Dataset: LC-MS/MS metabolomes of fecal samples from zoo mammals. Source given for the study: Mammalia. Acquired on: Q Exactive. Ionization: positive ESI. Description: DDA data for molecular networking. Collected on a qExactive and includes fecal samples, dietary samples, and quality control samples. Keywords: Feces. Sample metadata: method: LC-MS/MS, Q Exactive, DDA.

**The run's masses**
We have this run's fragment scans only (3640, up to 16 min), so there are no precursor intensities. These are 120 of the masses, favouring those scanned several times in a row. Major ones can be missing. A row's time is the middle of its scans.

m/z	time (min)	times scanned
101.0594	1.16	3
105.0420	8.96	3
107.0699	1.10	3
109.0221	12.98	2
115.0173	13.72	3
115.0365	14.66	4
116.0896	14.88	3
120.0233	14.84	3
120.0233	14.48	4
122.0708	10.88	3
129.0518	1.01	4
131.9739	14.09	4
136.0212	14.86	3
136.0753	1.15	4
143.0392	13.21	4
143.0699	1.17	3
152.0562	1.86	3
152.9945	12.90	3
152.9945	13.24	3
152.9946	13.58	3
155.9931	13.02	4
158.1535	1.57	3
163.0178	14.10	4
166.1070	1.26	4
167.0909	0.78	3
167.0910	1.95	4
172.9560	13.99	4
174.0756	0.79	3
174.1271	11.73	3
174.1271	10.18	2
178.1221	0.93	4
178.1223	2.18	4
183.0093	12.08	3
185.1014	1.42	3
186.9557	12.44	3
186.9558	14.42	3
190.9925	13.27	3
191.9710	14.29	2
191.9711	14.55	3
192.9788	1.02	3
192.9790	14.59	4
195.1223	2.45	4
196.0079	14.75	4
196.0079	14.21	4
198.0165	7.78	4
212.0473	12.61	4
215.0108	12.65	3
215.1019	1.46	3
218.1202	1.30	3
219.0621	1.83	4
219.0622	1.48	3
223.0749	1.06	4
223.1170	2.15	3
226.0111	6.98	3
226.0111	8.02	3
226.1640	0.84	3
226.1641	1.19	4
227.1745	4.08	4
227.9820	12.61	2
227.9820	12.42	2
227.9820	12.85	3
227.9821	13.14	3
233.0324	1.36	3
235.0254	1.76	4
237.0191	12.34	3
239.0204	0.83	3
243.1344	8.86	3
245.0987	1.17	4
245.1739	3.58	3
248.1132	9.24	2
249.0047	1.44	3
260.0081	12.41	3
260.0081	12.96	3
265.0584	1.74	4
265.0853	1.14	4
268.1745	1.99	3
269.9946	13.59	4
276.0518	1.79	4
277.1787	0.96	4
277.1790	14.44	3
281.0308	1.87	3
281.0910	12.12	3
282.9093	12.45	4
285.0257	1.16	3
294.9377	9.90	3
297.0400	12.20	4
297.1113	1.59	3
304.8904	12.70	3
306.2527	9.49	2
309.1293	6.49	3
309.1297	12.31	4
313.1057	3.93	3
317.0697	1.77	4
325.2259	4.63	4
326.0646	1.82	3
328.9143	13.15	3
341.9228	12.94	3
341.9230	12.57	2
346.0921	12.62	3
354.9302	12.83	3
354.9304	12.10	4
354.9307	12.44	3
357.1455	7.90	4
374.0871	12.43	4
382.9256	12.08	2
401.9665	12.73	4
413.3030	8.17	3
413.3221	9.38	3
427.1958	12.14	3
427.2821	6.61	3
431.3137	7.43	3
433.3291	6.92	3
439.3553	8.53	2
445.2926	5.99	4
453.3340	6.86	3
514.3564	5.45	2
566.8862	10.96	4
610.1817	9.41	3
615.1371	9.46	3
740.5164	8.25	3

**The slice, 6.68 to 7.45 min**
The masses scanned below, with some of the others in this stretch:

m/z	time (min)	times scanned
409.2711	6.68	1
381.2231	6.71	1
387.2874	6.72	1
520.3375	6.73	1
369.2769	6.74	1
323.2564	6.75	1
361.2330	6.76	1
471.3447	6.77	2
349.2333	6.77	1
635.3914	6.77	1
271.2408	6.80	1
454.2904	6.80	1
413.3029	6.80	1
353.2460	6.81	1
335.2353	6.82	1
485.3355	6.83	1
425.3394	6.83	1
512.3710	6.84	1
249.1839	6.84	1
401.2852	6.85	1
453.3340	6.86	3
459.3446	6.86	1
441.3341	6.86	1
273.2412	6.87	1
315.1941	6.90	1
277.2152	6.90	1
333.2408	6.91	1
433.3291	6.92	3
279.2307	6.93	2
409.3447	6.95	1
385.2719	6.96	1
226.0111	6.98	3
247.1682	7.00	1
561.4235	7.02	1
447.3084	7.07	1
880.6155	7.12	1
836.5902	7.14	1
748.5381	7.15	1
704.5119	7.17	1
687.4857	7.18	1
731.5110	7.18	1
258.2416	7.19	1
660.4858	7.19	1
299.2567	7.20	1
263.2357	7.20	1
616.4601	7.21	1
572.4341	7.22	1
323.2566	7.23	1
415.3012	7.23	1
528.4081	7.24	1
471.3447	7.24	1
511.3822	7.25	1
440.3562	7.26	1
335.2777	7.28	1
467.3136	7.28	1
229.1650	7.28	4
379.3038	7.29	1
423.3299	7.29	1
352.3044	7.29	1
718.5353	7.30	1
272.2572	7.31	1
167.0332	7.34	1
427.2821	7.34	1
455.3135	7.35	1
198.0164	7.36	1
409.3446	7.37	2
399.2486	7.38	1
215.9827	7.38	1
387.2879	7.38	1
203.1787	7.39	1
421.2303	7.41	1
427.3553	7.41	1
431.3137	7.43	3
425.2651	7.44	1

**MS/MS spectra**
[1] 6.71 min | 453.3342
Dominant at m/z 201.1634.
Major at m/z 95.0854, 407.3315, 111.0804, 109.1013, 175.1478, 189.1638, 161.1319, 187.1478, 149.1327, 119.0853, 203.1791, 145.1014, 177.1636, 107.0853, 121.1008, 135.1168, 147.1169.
Composition C30H45O3+; not identified further.
Annotated peaks: m/z 95.0854 C7H11+; m/z 107.0853 C8H11+; m/z 109.1013 C8H13+; m/z 111.0804 C7H11O+; m/z 119.0853 C9H11+; m/z 121.1008 C9H13+; m/z 135.1168 C10H15+; m/z 145.1014 C11H13+; m/z 147.1169 C11H15+; m/z 149.1327 C11H17+; m/z 161.1319 C12H17+; m/z 175.1478 C13H19+; m/z 177.1636 C13H21+; m/z 187.1478 C14H19+; m/z 189.1638 C14H21+; m/z 201.1634 C15H21+; m/z 203.1791 C15H23+; m/z 407.3315 C29H43O+ (CH2O2 lost)

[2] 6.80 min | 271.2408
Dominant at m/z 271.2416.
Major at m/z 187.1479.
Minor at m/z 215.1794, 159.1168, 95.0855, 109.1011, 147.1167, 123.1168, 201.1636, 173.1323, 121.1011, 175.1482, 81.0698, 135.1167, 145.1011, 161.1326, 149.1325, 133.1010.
Composition C20H31+; not identified further.
Annotated peaks: m/z 81.0698 C6H9+ (C14H22 lost); m/z 95.0855 C7H11+ (C13H20 lost); m/z 109.1011 C8H13+ (C12H18 lost); m/z 121.1011 C9H13+ (C11H18 lost); m/z 123.1168 C9H15+ (C11H16 lost); m/z 133.1010 C10H13+ (C10H18 lost); m/z 135.1167 C10H15+ (C10H16 lost); m/z 145.1011 C11H13+ (C9H18 lost); m/z 147.1167 C11H15+ (C9H16 lost); m/z 149.1325 C11H17+ (C9H14 lost); m/z 159.1168 C12H15+ (C8H16 lost); m/z 161.1326 C12H17+ (C8H14 lost); m/z 173.1323 C13H17+ (C7H14 lost); m/z 175.1482 C13H19+ (C7H12 lost); m/z 187.1479 C14H19+ (C6H12 lost); m/z 201.1636 C15H21+ (C5H10 lost); m/z 215.1794 C16H23+ (C4H8 lost); m/z 271.2416 C20H31+ (precursor)

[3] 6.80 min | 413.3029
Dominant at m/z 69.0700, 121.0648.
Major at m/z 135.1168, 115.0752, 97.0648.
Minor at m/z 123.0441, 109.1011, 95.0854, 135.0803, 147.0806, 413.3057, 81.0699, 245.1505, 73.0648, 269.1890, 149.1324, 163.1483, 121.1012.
Composition C27H41O3+; not identified further. Class: Steroids and steroid derivatives.
Annotated peaks: m/z 69.0700 C5H9+; m/z 73.0648 C4H9O+; m/z 81.0699 C6H9+; m/z 95.0854 C7H11+; m/z 97.0648 C6H9O+; m/z 109.1011 C8H13+; m/z 115.0752 C6H11O2+; m/z 121.0648 C8H9O+; m/z 121.1012 C9H13+; m/z 123.0441 C7H7O2+; m/z 135.0803 C9H11O+; m/z 135.1168 C10H15+; m/z 147.0806 C10H11O+; m/z 149.1324 C11H17+; m/z 163.1483 C12H19+; m/z 269.1890 C19H25O+ (C8H16O2 lost); m/z 413.3057 C27H41O3+ (precursor)

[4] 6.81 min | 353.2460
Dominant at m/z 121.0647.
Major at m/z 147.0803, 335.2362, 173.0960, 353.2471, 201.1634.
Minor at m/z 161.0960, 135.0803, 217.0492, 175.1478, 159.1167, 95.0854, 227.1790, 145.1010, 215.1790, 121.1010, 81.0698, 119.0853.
Composition C24H33O2+; not identified further. Class: Steroids and steroid derivatives.
Annotated peaks: m/z 81.0698 C6H9+; m/z 95.0854 C7H11+; m/z 119.0853 C9H11+; m/z 121.0647 C8H9O+; m/z 121.1010 C9H13+; m/z 135.0803 C9H11O+; m/z 145.1010 C11H13+; m/z 147.0803 C10H11O+; m/z 159.1167 C12H15+ (C12H18O2 lost); m/z 161.0960 C11H13O+ (C13H20O lost); m/z 173.0960 C12H13O+ (C12H20O lost); m/z 175.1478 C13H19+ (C11H14O2 lost); m/z 201.1634 C15H21+ (C9H12O2 lost); m/z 215.1790 C16H23+ (C8H10O2 lost); m/z 227.1790 C17H23+ (C7H10O2 lost); m/z 335.2362 C24H31O+ (H2O lost); m/z 353.2471 C24H33O2+ (precursor)

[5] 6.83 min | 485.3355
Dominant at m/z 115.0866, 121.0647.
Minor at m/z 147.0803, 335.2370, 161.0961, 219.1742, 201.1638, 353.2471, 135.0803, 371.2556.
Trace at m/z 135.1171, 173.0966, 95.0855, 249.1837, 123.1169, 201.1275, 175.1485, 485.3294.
Best ion formula, uncertain: C29H45N2O4+.
Annotated peaks: m/z 95.0855 C7H11+; m/z 115.0866 C5H11N2O+; m/z 121.0647 C8H9O+; m/z 135.0803 C9H11O+; m/z 135.1171 C10H15+; m/z 147.0803 C10H11O+; m/z 161.0961 C11H13O+; m/z 173.0966 C12H13O+; m/z 201.1638 C15H21+; m/z 219.1742 C15H23O+; m/z 249.1837 C16H25O2+; m/z 335.2370 C24H31O+ (C5H14N2O3 lost); m/z 353.2471 C24H33O2+ (C5H12N2O2 lost)

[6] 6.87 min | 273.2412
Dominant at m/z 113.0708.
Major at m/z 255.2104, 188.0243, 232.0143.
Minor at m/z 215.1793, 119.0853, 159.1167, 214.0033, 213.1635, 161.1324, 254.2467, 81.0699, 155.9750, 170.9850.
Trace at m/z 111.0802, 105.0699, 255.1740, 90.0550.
Composition C16H33O3+; not identified further. Another ion of the same compound would help confirm this. Much of the strong signal is not assigned to this ion.

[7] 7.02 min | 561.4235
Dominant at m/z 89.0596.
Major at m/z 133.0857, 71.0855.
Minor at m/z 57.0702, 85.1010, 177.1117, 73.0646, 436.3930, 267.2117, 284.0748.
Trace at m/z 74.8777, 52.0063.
Small ions: 133.0857 C6H13O3+, 89.0596 C4H9O2+, 85.1010 C6H13+, 73.0646 C4H9O+, 71.0855 C5H11+, 57.0702 C4H9+. Commonly read as 133.0857 (polyethylene glycol unit), 89.0596 (polyethylene glycol unit), though other structures fit. No confident formula. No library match.

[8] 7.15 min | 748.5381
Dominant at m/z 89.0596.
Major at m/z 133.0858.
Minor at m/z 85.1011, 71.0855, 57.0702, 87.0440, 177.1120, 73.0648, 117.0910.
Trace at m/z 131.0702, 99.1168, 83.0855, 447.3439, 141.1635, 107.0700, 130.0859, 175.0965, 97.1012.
[M+NH4]+ of C36H74O14; a weak lead is CCCCCCCCCCOCCOCCOCCOCCOCCOCCOCCOCCOCCOCCOCCOCCOCCO or something close to it. Class: Organooxygen compounds.
Annotated peaks: m/z 57.0702 C4H9+; m/z 71.0855 C5H11+; m/z 73.0648 C4H9O+; m/z 85.1011 C6H13+; m/z 87.0440 C4H7O2+; m/z 89.0596 C4H9O2+; m/z 117.0910 C6H13O2+; m/z 133.0858 C6H13O3+; m/z 177.1120 C8H17O4+

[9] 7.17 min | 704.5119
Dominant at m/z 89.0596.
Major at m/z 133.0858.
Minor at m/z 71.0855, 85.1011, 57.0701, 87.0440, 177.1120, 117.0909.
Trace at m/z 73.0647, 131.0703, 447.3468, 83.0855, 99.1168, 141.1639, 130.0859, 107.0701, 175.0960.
[M+NH4]+ of C34H70O13; a weak lead is CCCCCCCCCCOCCOCCOCCOCCOCCOCCOCCOCCOCCOCCOCCOCCO or something close to it. Class: Organooxygen compounds.
Annotated peaks: m/z 57.0701 C4H9+; m/z 71.0855 C5H11+; m/z 73.0647 C4H9O+; m/z 85.1011 C6H13+; m/z 87.0440 C4H7O2+; m/z 89.0596 C4H9O2+; m/z 117.0909 C6H13O2+; m/z 133.0858 C6H13O3+; m/z 177.1120 C8H17O4+

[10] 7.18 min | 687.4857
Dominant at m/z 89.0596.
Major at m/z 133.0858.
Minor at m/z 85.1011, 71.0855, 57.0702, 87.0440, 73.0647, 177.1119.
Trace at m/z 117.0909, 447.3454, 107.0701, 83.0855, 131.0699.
Appears at about the same time as scan 9, and together they fit one molecule, C34H70O13, as [M+NH4]+ there and [M+H]+ here. So this ion is probably C34H71O13+.
Annotated peaks: m/z 57.0702 C4H9+; m/z 71.0855 C5H11+; m/z 73.0647 C4H9O+; m/z 85.1011 C6H13+; m/z 87.0440 C4H7O2+; m/z 89.0596 C4H9O2+; m/z 117.0909 C6H13O2+; m/z 133.0858 C6H13O3+; m/z 177.1119 C8H17O4+
Ranked candidates for C34H70O13 [M+H]+: CCCCCCCCCCOCCOCCOCCOCCOCCOCCOCCOCCOCCOCCOCCOCCO 0.48; none of these 0.52

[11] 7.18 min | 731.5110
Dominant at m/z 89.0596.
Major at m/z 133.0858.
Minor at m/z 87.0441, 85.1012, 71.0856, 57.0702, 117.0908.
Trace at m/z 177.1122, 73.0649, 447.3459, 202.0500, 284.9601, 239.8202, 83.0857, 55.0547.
Appears at about the same time as scan 8, and together they fit one molecule, C36H74O14, as [M+NH4]+ there and [M+H]+ here. The ion is then C36H75O14+.
Annotated peaks: m/z 57.0702 C4H9+; m/z 71.0856 C5H11+; m/z 85.1012 C6H13+; m/z 87.0441 C4H7O2+; m/z 89.0596 C4H9O2+; m/z 117.0908 C6H13O2+; m/z 133.0858 C6H13O3+

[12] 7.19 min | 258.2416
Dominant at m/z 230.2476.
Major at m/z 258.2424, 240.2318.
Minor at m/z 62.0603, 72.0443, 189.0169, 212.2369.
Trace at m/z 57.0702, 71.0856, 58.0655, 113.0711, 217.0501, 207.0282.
Composition C15H32NO2+; not identified further.
Annotated peaks: m/z 57.0702 C4H9+; m/z 62.0603 C2H8NO+ (C13H24O lost); m/z 72.0443 C3H6NO+ (C12H26O lost); m/z 212.2369 C14H30N+ (CH2O2 lost); m/z 230.2476 C14H32NO+ (CO lost); m/z 240.2318 C15H30NO+ (H2O lost); m/z 258.2424 C15H32NO2+ (precursor)

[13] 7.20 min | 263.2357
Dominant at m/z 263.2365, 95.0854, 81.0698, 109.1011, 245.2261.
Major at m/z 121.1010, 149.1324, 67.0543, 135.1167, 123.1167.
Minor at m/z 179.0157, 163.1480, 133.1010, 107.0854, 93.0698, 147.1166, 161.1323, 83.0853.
Composition C18H31O+; not identified further. Class: Fatty Acyls.
Annotated peaks: m/z 67.0543 C5H7+ (C13H24O lost); m/z 81.0698 C6H9+ (C12H22O lost); m/z 83.0853 C6H11+ (C12H20O lost); m/z 93.0698 C7H9+ (C11H22O lost); m/z 95.0854 C7H11+ (C11H20O lost); m/z 107.0854 C8H11+ (C10H20O lost); m/z 109.1011 C8H13+ (C10H18O lost); m/z 121.1010 C9H13+ (C9H18O lost); m/z 123.1167 C9H15+ (C9H16O lost); m/z 133.1010 C10H13+ (C8H18O lost); m/z 135.1167 C10H15+ (C8H16O lost); m/z 147.1166 C11H15+ (C7H16O lost); m/z 149.1324 C11H17+ (C7H14O lost); m/z 161.1323 C12H17+ (C6H14O lost); m/z 163.1480 C12H19+ (C6H12O lost); m/z 245.2261 C18H29+ (H2O lost); m/z 263.2365 C18H31O+ (precursor)

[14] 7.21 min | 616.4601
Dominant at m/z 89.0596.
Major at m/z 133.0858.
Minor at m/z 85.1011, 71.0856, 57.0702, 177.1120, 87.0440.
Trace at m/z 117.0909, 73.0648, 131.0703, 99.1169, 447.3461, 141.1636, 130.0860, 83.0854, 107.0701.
C30H66NO11+; most likely C30H62O11 as [M+NH4]+. No structure assigned.
Annotated peaks: m/z 57.0702 C4H9+; m/z 71.0856 C5H11+; m/z 85.1011 C6H13+; m/z 87.0440 C4H7O2+; m/z 89.0596 C4H9O2+; m/z 133.0858 C6H13O3+; m/z 177.1120 C8H17O4+
Ranked candidates for C30H62O11 [M+NH4]+: CCCCCCCCCCOCCOCCOCCOCCOCCOCCOCCOCCOCCOCCO 0.46; none of these 0.54

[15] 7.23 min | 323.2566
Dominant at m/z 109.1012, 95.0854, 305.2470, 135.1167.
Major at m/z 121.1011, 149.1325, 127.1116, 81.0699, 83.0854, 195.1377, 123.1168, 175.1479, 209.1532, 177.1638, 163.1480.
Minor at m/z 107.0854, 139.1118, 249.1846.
Composition C20H35O3+; not identified further.
Annotated peaks: m/z 81.0699 C6H9+; m/z 83.0854 C6H11+; m/z 95.0854 C7H11+; m/z 107.0854 C8H11+; m/z 109.1012 C8H13+; m/z 121.1011 C9H13+; m/z 123.1168 C9H15+; m/z 127.1116 C8H15O+ (C12H20O2 lost); m/z 135.1167 C10H15+ (C10H20O3 lost); m/z 139.1118 C9H15O+ (C11H20O2 lost); m/z 149.1325 C11H17+ (C9H18O3 lost); m/z 163.1480 C12H19+ (C8H16O3 lost); m/z 175.1479 C13H19+ (C7H16O3 lost); m/z 177.1638 C13H21+ (C7H14O3 lost); m/z 195.1377 C12H19O2+ (C8H16O lost); m/z 209.1532 C13H21O2+ (C7H14O lost); m/z 249.1846 C16H25O2+ (C4H10O lost); m/z 305.2470 C20H33O2+ (H2O lost)
Ranked candidates: Imbricatolic Acid, C=C1CCC2C(C)(C(=O)O)CCCC2(C)C1CCC(C)CCO as [M+H]+ 0.06; CC(CCC1C(C)(O)CCC2C(C)(C)C(O)CCC12C)CC(=O)O as [M+H-H2O]+ 0.04; none of these 0.90

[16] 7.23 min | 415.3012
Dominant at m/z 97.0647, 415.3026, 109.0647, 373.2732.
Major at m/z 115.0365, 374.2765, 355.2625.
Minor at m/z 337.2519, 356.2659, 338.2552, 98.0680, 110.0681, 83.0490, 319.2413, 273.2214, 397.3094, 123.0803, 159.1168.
Best ion formula, uncertain: C21H44NaO6+. This scan alone may not settle the call.
Annotated peaks: m/z 83.0490 C5H7O+; m/z 97.0647 C6H9O+; m/z 109.0647 C7H9O+; m/z 115.0365 C3H8NaO3+; m/z 123.0803 C8H11O+; m/z 159.1168 C12H15+; m/z 273.2214 C19H29O+; m/z 415.3026 C21H44NaO6+ (precursor)

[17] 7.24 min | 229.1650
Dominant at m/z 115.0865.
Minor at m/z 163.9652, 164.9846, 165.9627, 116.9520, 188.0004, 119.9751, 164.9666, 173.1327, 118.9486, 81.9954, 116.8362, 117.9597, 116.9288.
Composition C10H21N4O2+; not identified further.
Annotated peaks: m/z 115.0865 C5H11N2O+ (C5H10N2O lost)

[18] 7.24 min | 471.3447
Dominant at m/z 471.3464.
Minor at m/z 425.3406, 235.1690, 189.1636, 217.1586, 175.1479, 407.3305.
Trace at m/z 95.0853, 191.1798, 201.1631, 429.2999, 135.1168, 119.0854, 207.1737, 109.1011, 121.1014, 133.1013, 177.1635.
[M+H]+ of C30H46O4. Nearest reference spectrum enoxolone, CC1(C(=O)O)CCC2(C)CCC3(C)C(=CC(=O)C4C5(C)CCC(O)C(C)(C)C5CCC43C)C2C1; the fit is partial, so an isomer is as likely. The isomer CC1(C(=O)O)CCC2(C)CCC3(C)C(=C2C1)CC(=O)C1C2(C)CCC(O)C(C)(C)C2CCC13C fits about as well.
Annotated peaks: m/z 95.0853 C7H11+; m/z 109.1011 C8H13+; m/z 119.0854 C9H11+; m/z 121.1014 C9H13+; m/z 133.1013 C10H13+; m/z 135.1168 C10H15+; m/z 175.1479 C13H19+; m/z 177.1635 C13H21+; m/z 189.1636 C14H21+; m/z 191.1798 C14H23+; m/z 207.1737 C14H23O+; m/z 217.1586 C15H21O+; m/z 235.1690 C15H23O2+; m/z 407.3305 C29H43O+ (CH2O2 + H2O lost); m/z 425.3406 C29H45O2+ (CH2O2 lost); m/z 471.3464 C30H47O4+ (precursor)

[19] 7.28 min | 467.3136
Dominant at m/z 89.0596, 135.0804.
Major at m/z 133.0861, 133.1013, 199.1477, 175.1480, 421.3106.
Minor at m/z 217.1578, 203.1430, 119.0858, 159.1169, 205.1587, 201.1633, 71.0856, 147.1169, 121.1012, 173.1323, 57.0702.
C30H43O4+; most likely C30H42O4 as [M+H]+. No structure assigned.
Annotated peaks: m/z 57.0702 C4H9+; m/z 71.0856 C5H11+; m/z 119.0858 C9H11+; m/z 121.1012 C9H13+; m/z 133.1013 C10H13+; m/z 135.0804 C9H11O+; m/z 147.1169 C11H15+; m/z 159.1169 C12H15+; m/z 173.1323 C13H17+; m/z 175.1480 C13H19+; m/z 199.1477 C15H19+; m/z 201.1633 C15H21+; m/z 203.1430 C14H19O+; m/z 205.1587 C14H21O+; m/z 217.1578 C15H21O+; m/z 421.3106 C29H41O2+ (CH2O2 lost)

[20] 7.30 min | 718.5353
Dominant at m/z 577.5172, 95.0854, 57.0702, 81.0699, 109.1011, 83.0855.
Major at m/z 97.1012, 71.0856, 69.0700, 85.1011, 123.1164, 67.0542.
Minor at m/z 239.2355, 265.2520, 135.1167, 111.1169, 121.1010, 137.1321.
Lipid: PE 34:1 (C39H76NO8P, [M+H]+).
Annotated peaks: m/z 57.0702 C4H9+; m/z 67.0542 C5H7+; m/z 69.0700 C5H9+; m/z 71.0856 C5H11+; m/z 81.0699 C6H9+; m/z 83.0855 C6H11+; m/z 85.1011 C6H13+; m/z 95.0854 C7H11+; m/z 97.1012 C7H13+; m/z 109.1011 C8H13+; m/z 111.1169 C8H15+; m/z 121.1010 C9H13+; m/z 123.1164 C9H15+; m/z 135.1167 C10H15+; m/z 137.1321 C10H17+; m/z 265.2520 C18H33O+; m/z 577.5172 C37H69O4+ (C2H8NO4P lost)

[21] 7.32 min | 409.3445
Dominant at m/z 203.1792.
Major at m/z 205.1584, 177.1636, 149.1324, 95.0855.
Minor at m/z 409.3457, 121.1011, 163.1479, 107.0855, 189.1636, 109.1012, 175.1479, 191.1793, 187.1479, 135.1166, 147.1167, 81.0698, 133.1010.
Composition C29H45O+; not identified further. Class: Prenol lipids.
Annotated peaks: m/z 81.0698 C6H9+; m/z 95.0855 C7H11+; m/z 107.0855 C8H11+; m/z 109.1012 C8H13+; m/z 121.1011 C9H13+; m/z 133.1010 C10H13+; m/z 135.1166 C10H15+; m/z 147.1167 C11H15+; m/z 149.1324 C11H17+; m/z 163.1479 C12H19+; m/z 175.1479 C13H19+; m/z 177.1636 C13H21+; m/z 187.1479 C14H19+; m/z 189.1636 C14H21+; m/z 191.1793 C14H23+; m/z 203.1792 C15H23+; m/z 205.1584 C14H21O+; m/z 409.3457 C29H45O+ (precursor)

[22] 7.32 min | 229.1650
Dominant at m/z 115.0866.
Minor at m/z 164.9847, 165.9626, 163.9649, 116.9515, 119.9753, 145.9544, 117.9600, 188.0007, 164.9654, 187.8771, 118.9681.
Composition C10H21N4O2+; not identified further.
Annotated peaks: m/z 115.0866 C5H11N2O+ (C5H10N2O lost)

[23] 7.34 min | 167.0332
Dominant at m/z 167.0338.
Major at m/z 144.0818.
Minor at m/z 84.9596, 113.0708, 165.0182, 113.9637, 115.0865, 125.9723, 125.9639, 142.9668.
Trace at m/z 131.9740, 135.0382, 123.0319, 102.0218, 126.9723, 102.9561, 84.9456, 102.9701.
Best ion formula, uncertain: C8H7O4+. Possibly formed in the source.

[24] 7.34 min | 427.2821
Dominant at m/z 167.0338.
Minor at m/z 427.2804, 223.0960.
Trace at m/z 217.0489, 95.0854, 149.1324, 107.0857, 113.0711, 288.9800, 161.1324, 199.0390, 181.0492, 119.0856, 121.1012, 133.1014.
Composition C27H39O4+; not identified further. Class: Prenol lipids.
Annotated peaks: m/z 167.0338 C8H7O4+; m/z 223.0960 C12H15O4+; m/z 427.2804 C27H39O4+ (precursor)

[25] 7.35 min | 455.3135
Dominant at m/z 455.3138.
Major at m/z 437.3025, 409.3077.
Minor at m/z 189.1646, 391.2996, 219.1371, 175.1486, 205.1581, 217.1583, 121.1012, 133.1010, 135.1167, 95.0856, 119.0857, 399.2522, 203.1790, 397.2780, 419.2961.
Composition C29H43O4+; not identified further.
Annotated peaks: m/z 95.0856 C7H11+; m/z 119.0857 C9H11+; m/z 121.1012 C9H13+; m/z 133.1010 C10H13+; m/z 135.1167 C10H15+; m/z 175.1486 C13H19+; m/z 189.1646 C14H21+; m/z 203.1790 C15H23+; m/z 205.1581 C14H21O+; m/z 217.1583 C15H21O+; m/z 219.1371 C14H19O2+; m/z 391.2996 C28H39O+ (CH2O2 + H2O lost); m/z 399.2522 C25H35O4+ (C4H8 lost); m/z 455.3138 C29H43O4+ (precursor)

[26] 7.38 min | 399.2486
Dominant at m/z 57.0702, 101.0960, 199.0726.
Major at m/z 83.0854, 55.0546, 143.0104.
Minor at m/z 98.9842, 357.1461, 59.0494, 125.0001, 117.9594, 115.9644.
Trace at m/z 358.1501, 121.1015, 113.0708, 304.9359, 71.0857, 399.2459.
Neutral formula C18H39O7P ([M+H]+); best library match Tri(butoxyethyl)phosphate, SMILES C(CC)COCCOP(=O)(OCCOCCCC)OCCOCCCC.
Annotated peaks: m/z 55.0546 C4H7+; m/z 57.0702 C4H9+ from *CCCC; m/z 59.0494 C3H7O+; m/z 83.0854 C6H11+; m/z 98.9842 H4O4P+; m/z 101.0960 C6H13O+ from *CCOCCCC; m/z 125.0001 C2H6O4P+; m/z 143.0104 C2H8O5P+; m/z 199.0726 C6H16O5P+; m/z 399.2459 C18H40O7P+ (precursor)

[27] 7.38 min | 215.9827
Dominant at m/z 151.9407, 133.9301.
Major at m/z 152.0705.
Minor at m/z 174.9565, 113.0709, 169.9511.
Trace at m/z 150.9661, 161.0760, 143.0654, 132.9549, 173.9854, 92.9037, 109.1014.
Likely inorganic or metal-containing ion.

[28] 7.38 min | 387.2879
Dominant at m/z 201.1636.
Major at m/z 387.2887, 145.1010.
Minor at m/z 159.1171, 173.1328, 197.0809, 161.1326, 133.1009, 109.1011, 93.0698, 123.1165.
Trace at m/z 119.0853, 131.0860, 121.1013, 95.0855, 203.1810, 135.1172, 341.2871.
Composition C25H39O3+; not identified further.
Annotated peaks: m/z 93.0698 C7H9+; m/z 95.0855 C7H11+; m/z 109.1011 C8H13+; m/z 119.0853 C9H11+; m/z 121.1013 C9H13+; m/z 123.1165 C9H15+; m/z 131.0860 C10H11+; m/z 133.1009 C10H13+; m/z 145.1010 C11H13+; m/z 159.1171 C12H15+; m/z 161.1326 C12H17+; m/z 173.1328 C13H17+; m/z 201.1636 C15H21+ (C10H18O3 lost); m/z 387.2887 C25H39O3+ (precursor)

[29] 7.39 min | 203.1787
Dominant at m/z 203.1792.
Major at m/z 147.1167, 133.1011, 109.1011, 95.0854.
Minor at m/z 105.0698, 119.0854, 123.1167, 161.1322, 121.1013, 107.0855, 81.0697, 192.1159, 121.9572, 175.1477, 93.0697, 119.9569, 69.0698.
Composition C15H23+; not identified further.
Annotated peaks: m/z 69.0698 C5H9+ (C10H14 lost); m/z 81.0697 C6H9+ (C9H14 lost); m/z 93.0697 C7H9+ (C8H14 lost); m/z 95.0854 C7H11+ (C8H12 lost); m/z 105.0698 C8H9+ (C7H14 lost); m/z 107.0855 C8H11+ (C7H12 lost); m/z 109.1011 C8H13+ (C7H10 lost); m/z 119.0854 C9H11+ (C6H12 lost); m/z 121.1013 C9H13+ (C6H10 lost); m/z 123.1167 C9H15+ (C6H8 lost); m/z 133.1011 C10H13+ (C5H10 lost); m/z 147.1167 C11H15+ (C4H8 lost); m/z 161.1322 C12H17+ (C3H6 lost); m/z 175.1477 C13H19+ (C2H4 lost); m/z 203.1792 C15H23+ (precursor)

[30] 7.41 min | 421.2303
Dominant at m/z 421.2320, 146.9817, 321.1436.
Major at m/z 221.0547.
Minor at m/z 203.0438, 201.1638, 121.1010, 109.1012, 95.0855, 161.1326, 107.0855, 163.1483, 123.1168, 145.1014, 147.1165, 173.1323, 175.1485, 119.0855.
Appears at about the same time as scan 26, and the two masses fit one molecule, C18H39O7P, as [M+H]+ there and [M+Na]+ here. Likely Tri(butoxyethyl)phosphate, CCCCOCCOP(=O)(OCCOCCCC)OCCOCCCC (C18H39O7P, [M+Na]+).
Annotated peaks: m/z 95.0855 C7H11+; m/z 107.0855 C8H11+; m/z 109.1012 C8H13+; m/z 119.0855 C9H11+; m/z 121.1010 C9H13+; m/z 123.1168 C9H15+; m/z 145.1014 C11H13+; m/z 146.9817 C2H5NaO4P+; m/z 147.1165 C11H15+; m/z 161.1326 C12H17+; m/z 163.1483 C12H19+; m/z 173.1323 C13H17+; m/z 175.1485 C13H19+; m/z 201.1638 C15H21+; m/z 203.0438 C6H13NaO4P+; m/z 221.0547 C6H15NaO5P+; m/z 321.1436 C12H27NaO6P+ (C6H12O lost); m/z 421.2320 C18H39NaO7P+ (precursor)
Ranked candidates for C18H39O7P [M+Na]+: Tri(butoxyethyl)phosphate, CCCCOCCOP(=O)(OCCOCCCC)OCCOCCCC 0.84; tris[2-(2-methylpropoxy)ethyl] phosphate, CC(C)COCCOP(=O)(OCCOCC(C)C)OCCOCC(C)C 0.05; none of these 0.11

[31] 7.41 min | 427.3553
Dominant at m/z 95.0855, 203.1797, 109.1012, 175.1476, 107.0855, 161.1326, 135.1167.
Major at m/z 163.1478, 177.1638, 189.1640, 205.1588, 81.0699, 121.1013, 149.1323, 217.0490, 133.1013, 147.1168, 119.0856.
Composition C29H47O2+; not identified further.
Annotated peaks: m/z 81.0699 C6H9+; m/z 95.0855 C7H11+; m/z 107.0855 C8H11+; m/z 109.1012 C8H13+; m/z 119.0856 C9H11+; m/z 121.1013 C9H13+; m/z 133.1013 C10H13+; m/z 135.1167 C10H15+; m/z 147.1168 C11H15+; m/z 149.1323 C11H17+; m/z 161.1326 C12H17+; m/z 163.1478 C12H19+; m/z 175.1476 C13H19+; m/z 177.1638 C13H21+; m/z 189.1640 C14H21+; m/z 203.1797 C15H23+; m/z 205.1588 C14H21O+

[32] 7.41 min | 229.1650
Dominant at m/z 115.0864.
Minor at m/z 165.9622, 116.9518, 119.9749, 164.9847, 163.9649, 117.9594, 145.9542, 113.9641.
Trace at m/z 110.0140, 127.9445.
Composition C10H21N4O2+; not identified further.
Annotated peaks: m/z 115.0864 C5H11N2O+ (C5H10N2O lost)

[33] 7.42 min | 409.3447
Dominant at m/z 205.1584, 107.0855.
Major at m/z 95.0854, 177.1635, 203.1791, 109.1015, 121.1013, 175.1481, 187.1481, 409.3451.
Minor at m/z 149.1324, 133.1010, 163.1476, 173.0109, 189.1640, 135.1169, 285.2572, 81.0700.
Composition C29H45O+; not identified further.
Annotated peaks: m/z 81.0700 C6H9+; m/z 95.0854 C7H11+; m/z 107.0855 C8H11+; m/z 109.1015 C8H13+; m/z 121.1013 C9H13+; m/z 133.1010 C10H13+; m/z 135.1169 C10H15+; m/z 149.1324 C11H17+; m/z 163.1476 C12H19+; m/z 175.1481 C13H19+; m/z 177.1635 C13H21+; m/z 187.1481 C14H19+; m/z 189.1640 C14H21+; m/z 203.1791 C15H23+; m/z 205.1584 C14H21O+; m/z 285.2572 C21H33+ (C8H12O lost); m/z 409.3451 C29H45O+ (precursor)
Ranked candidates for C29H44O [M+H]+: 24-Norursa-3,12-dien-11-one, CC1=CCCC2(C)C1CCC1(C)C2C(=O)C=C2C3C(C)C(C)CCC3(C)CCC21C 0.16; CC1(C)CCC2=C(C1)C1=CCC3C4(C)CCC(=O)C(C)(C)C4CCC3(C)C1(C)CC2 (in silico) 0.03; none of these 0.81

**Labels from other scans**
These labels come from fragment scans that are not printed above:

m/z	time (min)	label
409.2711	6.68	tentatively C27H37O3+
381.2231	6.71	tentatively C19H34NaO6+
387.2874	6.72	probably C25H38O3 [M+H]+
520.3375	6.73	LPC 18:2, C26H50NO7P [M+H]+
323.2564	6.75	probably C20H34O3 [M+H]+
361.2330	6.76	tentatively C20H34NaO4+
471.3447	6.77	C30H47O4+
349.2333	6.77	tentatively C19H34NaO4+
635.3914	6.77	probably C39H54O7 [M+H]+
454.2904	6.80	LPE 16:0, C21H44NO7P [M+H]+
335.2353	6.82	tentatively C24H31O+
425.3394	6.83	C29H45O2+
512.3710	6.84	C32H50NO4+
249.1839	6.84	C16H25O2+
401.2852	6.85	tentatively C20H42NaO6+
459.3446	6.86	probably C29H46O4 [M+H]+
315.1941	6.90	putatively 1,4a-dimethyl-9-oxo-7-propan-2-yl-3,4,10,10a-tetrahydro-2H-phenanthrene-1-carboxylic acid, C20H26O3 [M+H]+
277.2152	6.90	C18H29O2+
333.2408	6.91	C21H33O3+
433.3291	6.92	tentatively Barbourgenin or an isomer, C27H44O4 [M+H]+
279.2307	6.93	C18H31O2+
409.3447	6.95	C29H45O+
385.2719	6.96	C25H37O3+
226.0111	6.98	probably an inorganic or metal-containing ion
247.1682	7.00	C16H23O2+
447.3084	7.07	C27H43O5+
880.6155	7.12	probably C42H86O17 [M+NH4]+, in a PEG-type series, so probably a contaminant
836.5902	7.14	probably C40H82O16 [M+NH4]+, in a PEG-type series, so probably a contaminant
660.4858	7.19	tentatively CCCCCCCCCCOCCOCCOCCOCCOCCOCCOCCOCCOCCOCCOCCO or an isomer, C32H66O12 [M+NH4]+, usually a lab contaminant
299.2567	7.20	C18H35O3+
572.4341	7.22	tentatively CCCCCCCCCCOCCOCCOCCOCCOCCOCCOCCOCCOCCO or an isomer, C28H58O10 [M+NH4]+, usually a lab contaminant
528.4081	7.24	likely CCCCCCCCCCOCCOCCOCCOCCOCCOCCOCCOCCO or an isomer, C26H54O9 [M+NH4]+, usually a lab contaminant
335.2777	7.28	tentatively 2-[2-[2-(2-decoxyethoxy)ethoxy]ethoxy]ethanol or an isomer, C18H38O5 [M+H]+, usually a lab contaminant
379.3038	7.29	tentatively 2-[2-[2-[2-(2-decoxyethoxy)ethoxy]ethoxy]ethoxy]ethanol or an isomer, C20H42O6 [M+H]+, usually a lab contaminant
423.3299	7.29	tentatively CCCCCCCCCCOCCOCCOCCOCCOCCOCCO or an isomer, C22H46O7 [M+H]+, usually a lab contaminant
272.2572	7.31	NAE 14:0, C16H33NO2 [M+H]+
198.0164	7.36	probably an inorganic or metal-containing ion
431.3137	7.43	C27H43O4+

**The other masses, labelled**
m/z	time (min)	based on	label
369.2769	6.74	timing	probably [M+H-H2O]+ of the molecule that gives 387.2874 (C25H38O3)
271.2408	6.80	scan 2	C20H31+
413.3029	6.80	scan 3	C27H41O3+
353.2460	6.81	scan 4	C24H33O2+
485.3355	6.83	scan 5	tentatively C29H45N2O4+
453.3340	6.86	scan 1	C30H45O3+
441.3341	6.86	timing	probably [M+H-H2O]+ of the molecule that gives 459.3446 (C29H46O4)
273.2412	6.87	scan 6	probably C16H33O3+ (the spectrum may be mixed)
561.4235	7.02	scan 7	not assigned
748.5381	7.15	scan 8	tentatively CCCCCCCCCCOCCOCCOCCOCCOCCOCCOCCOCCOCCOCCOCCOCCOCCO or an isomer, C36H74O14 [M+NH4]+, usually a lab contaminant
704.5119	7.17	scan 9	tentatively CCCCCCCCCCOCCOCCOCCOCCOCCOCCOCCOCCOCCOCCOCCOCCO or an isomer, C34H70O13 [M+NH4]+, usually a lab contaminant
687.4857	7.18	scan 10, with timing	probably [M+H]+ of the molecule that gives 704.5119 (C34H70O13), usually a lab contaminant
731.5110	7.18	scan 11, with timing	probably [M+H]+ of the molecule that gives 748.5381 (C36H74O14), usually a lab contaminant
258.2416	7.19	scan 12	C15H32NO2+
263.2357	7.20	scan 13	C18H31O+
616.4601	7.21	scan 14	probably C30H62O11 [M+NH4]+, in a PEG-type series, so probably a contaminant
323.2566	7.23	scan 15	C20H35O3+
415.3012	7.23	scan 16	tentatively C21H44NaO6+
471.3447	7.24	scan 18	tentatively enoxolone or an isomer, C30H46O4 [M+H]+
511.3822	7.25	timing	probably [M+H]+ of the molecule that gives 528.4081 (likely CCCCCCCCCCOCCOCCOCCOCCOCCOCCOCCOCCO or an isomer), usually a lab contaminant
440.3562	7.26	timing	probably [M+NH4]+ of the molecule that gives 423.3299 (tentatively CCCCCCCCCCOCCOCCOCCOCCOCCOCCO or an isomer), usually a lab contaminant
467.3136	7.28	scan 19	probably C30H42O4 [M+H]+
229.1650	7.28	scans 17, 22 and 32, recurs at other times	C10H21N4O2+ (perhaps background, or a peak's tail)
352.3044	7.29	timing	probably [M+NH4]+ of the molecule that gives 335.2777 (C18H38O5), usually a lab contaminant
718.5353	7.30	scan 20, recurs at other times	PE 34:1, C39H76NO8P [M+H]+ (perhaps background, or a peak's tail)
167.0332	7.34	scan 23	tentatively C8H7O4+
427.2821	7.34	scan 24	C27H39O4+
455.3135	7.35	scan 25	C29H43O4+
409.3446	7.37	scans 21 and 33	C29H45O+
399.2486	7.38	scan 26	putatively Tri(butoxyethyl)phosphate, C18H39O7P [M+H]+, usually a lab contaminant
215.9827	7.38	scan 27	probably an inorganic or metal-containing ion
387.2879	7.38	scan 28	C25H39O3+
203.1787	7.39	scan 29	C15H23+
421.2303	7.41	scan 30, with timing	probably [M+Na]+ of the molecule that gives 399.2486 (putatively Tri(butoxyethyl)phosphate), usually a lab contaminant
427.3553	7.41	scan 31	C29H47O2+
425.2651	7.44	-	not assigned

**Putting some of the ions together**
- At 6.72 min, 2 masses probably come from one molecule, C25H38O3: 387.2874 [M+H]+ and 369.2769 [M+H-H2O]+.
- At 6.86 min, 2 masses probably come from one molecule, C29H46O4: 459.3446 [M+H]+ and 441.3341 [M+H-H2O]+.
- At 7.15 min, 2 masses probably come from one molecule, tentatively CCCCCCCCCCOCCOCCOCCOCCOCCOCCOCCOCCOCCOCCOCCOCCOCCO or an isomer (C36H74O14), usually a lab contaminant: 748.5381 [M+NH4]+ and 731.5110 [M+H]+.
- At 7.17 min, 2 masses probably come from one molecule, tentatively CCCCCCCCCCOCCOCCOCCOCCOCCOCCOCCOCCOCCOCCOCCOCCO or an isomer (C34H70O13), usually a lab contaminant: 704.5119 [M+NH4]+ and 687.4857 [M+H]+.
- At 7.24 min, 2 masses probably come from one molecule, likely CCCCCCCCCCOCCOCCOCCOCCOCCOCCOCCOCCO or an isomer (C26H54O9), usually a lab contaminant: 528.4081 [M+NH4]+ and 511.3822 [M+H]+.
- At 7.28 min, 2 masses probably come from one molecule, tentatively 2-[2-[2-(2-decoxyethoxy)ethoxy]ethoxy]ethanol or an isomer (C18H38O5), usually a lab contaminant: 335.2777 [M+H]+ and 352.3044 [M+NH4]+.
- At 7.29 min, 2 masses probably come from one molecule, tentatively CCCCCCCCCCOCCOCCOCCOCCOCCOCCO or an isomer (C22H46O7), usually a lab contaminant: 423.3299 [M+H]+ and 440.3562 [M+NH4]+.
- At 7.38 min, 2 masses probably come from one molecule, putatively Tri(butoxyethyl)phosphate (C18H39O7P), usually a lab contaminant: 399.2486 [M+H]+ and 421.2303 [M+Na]+.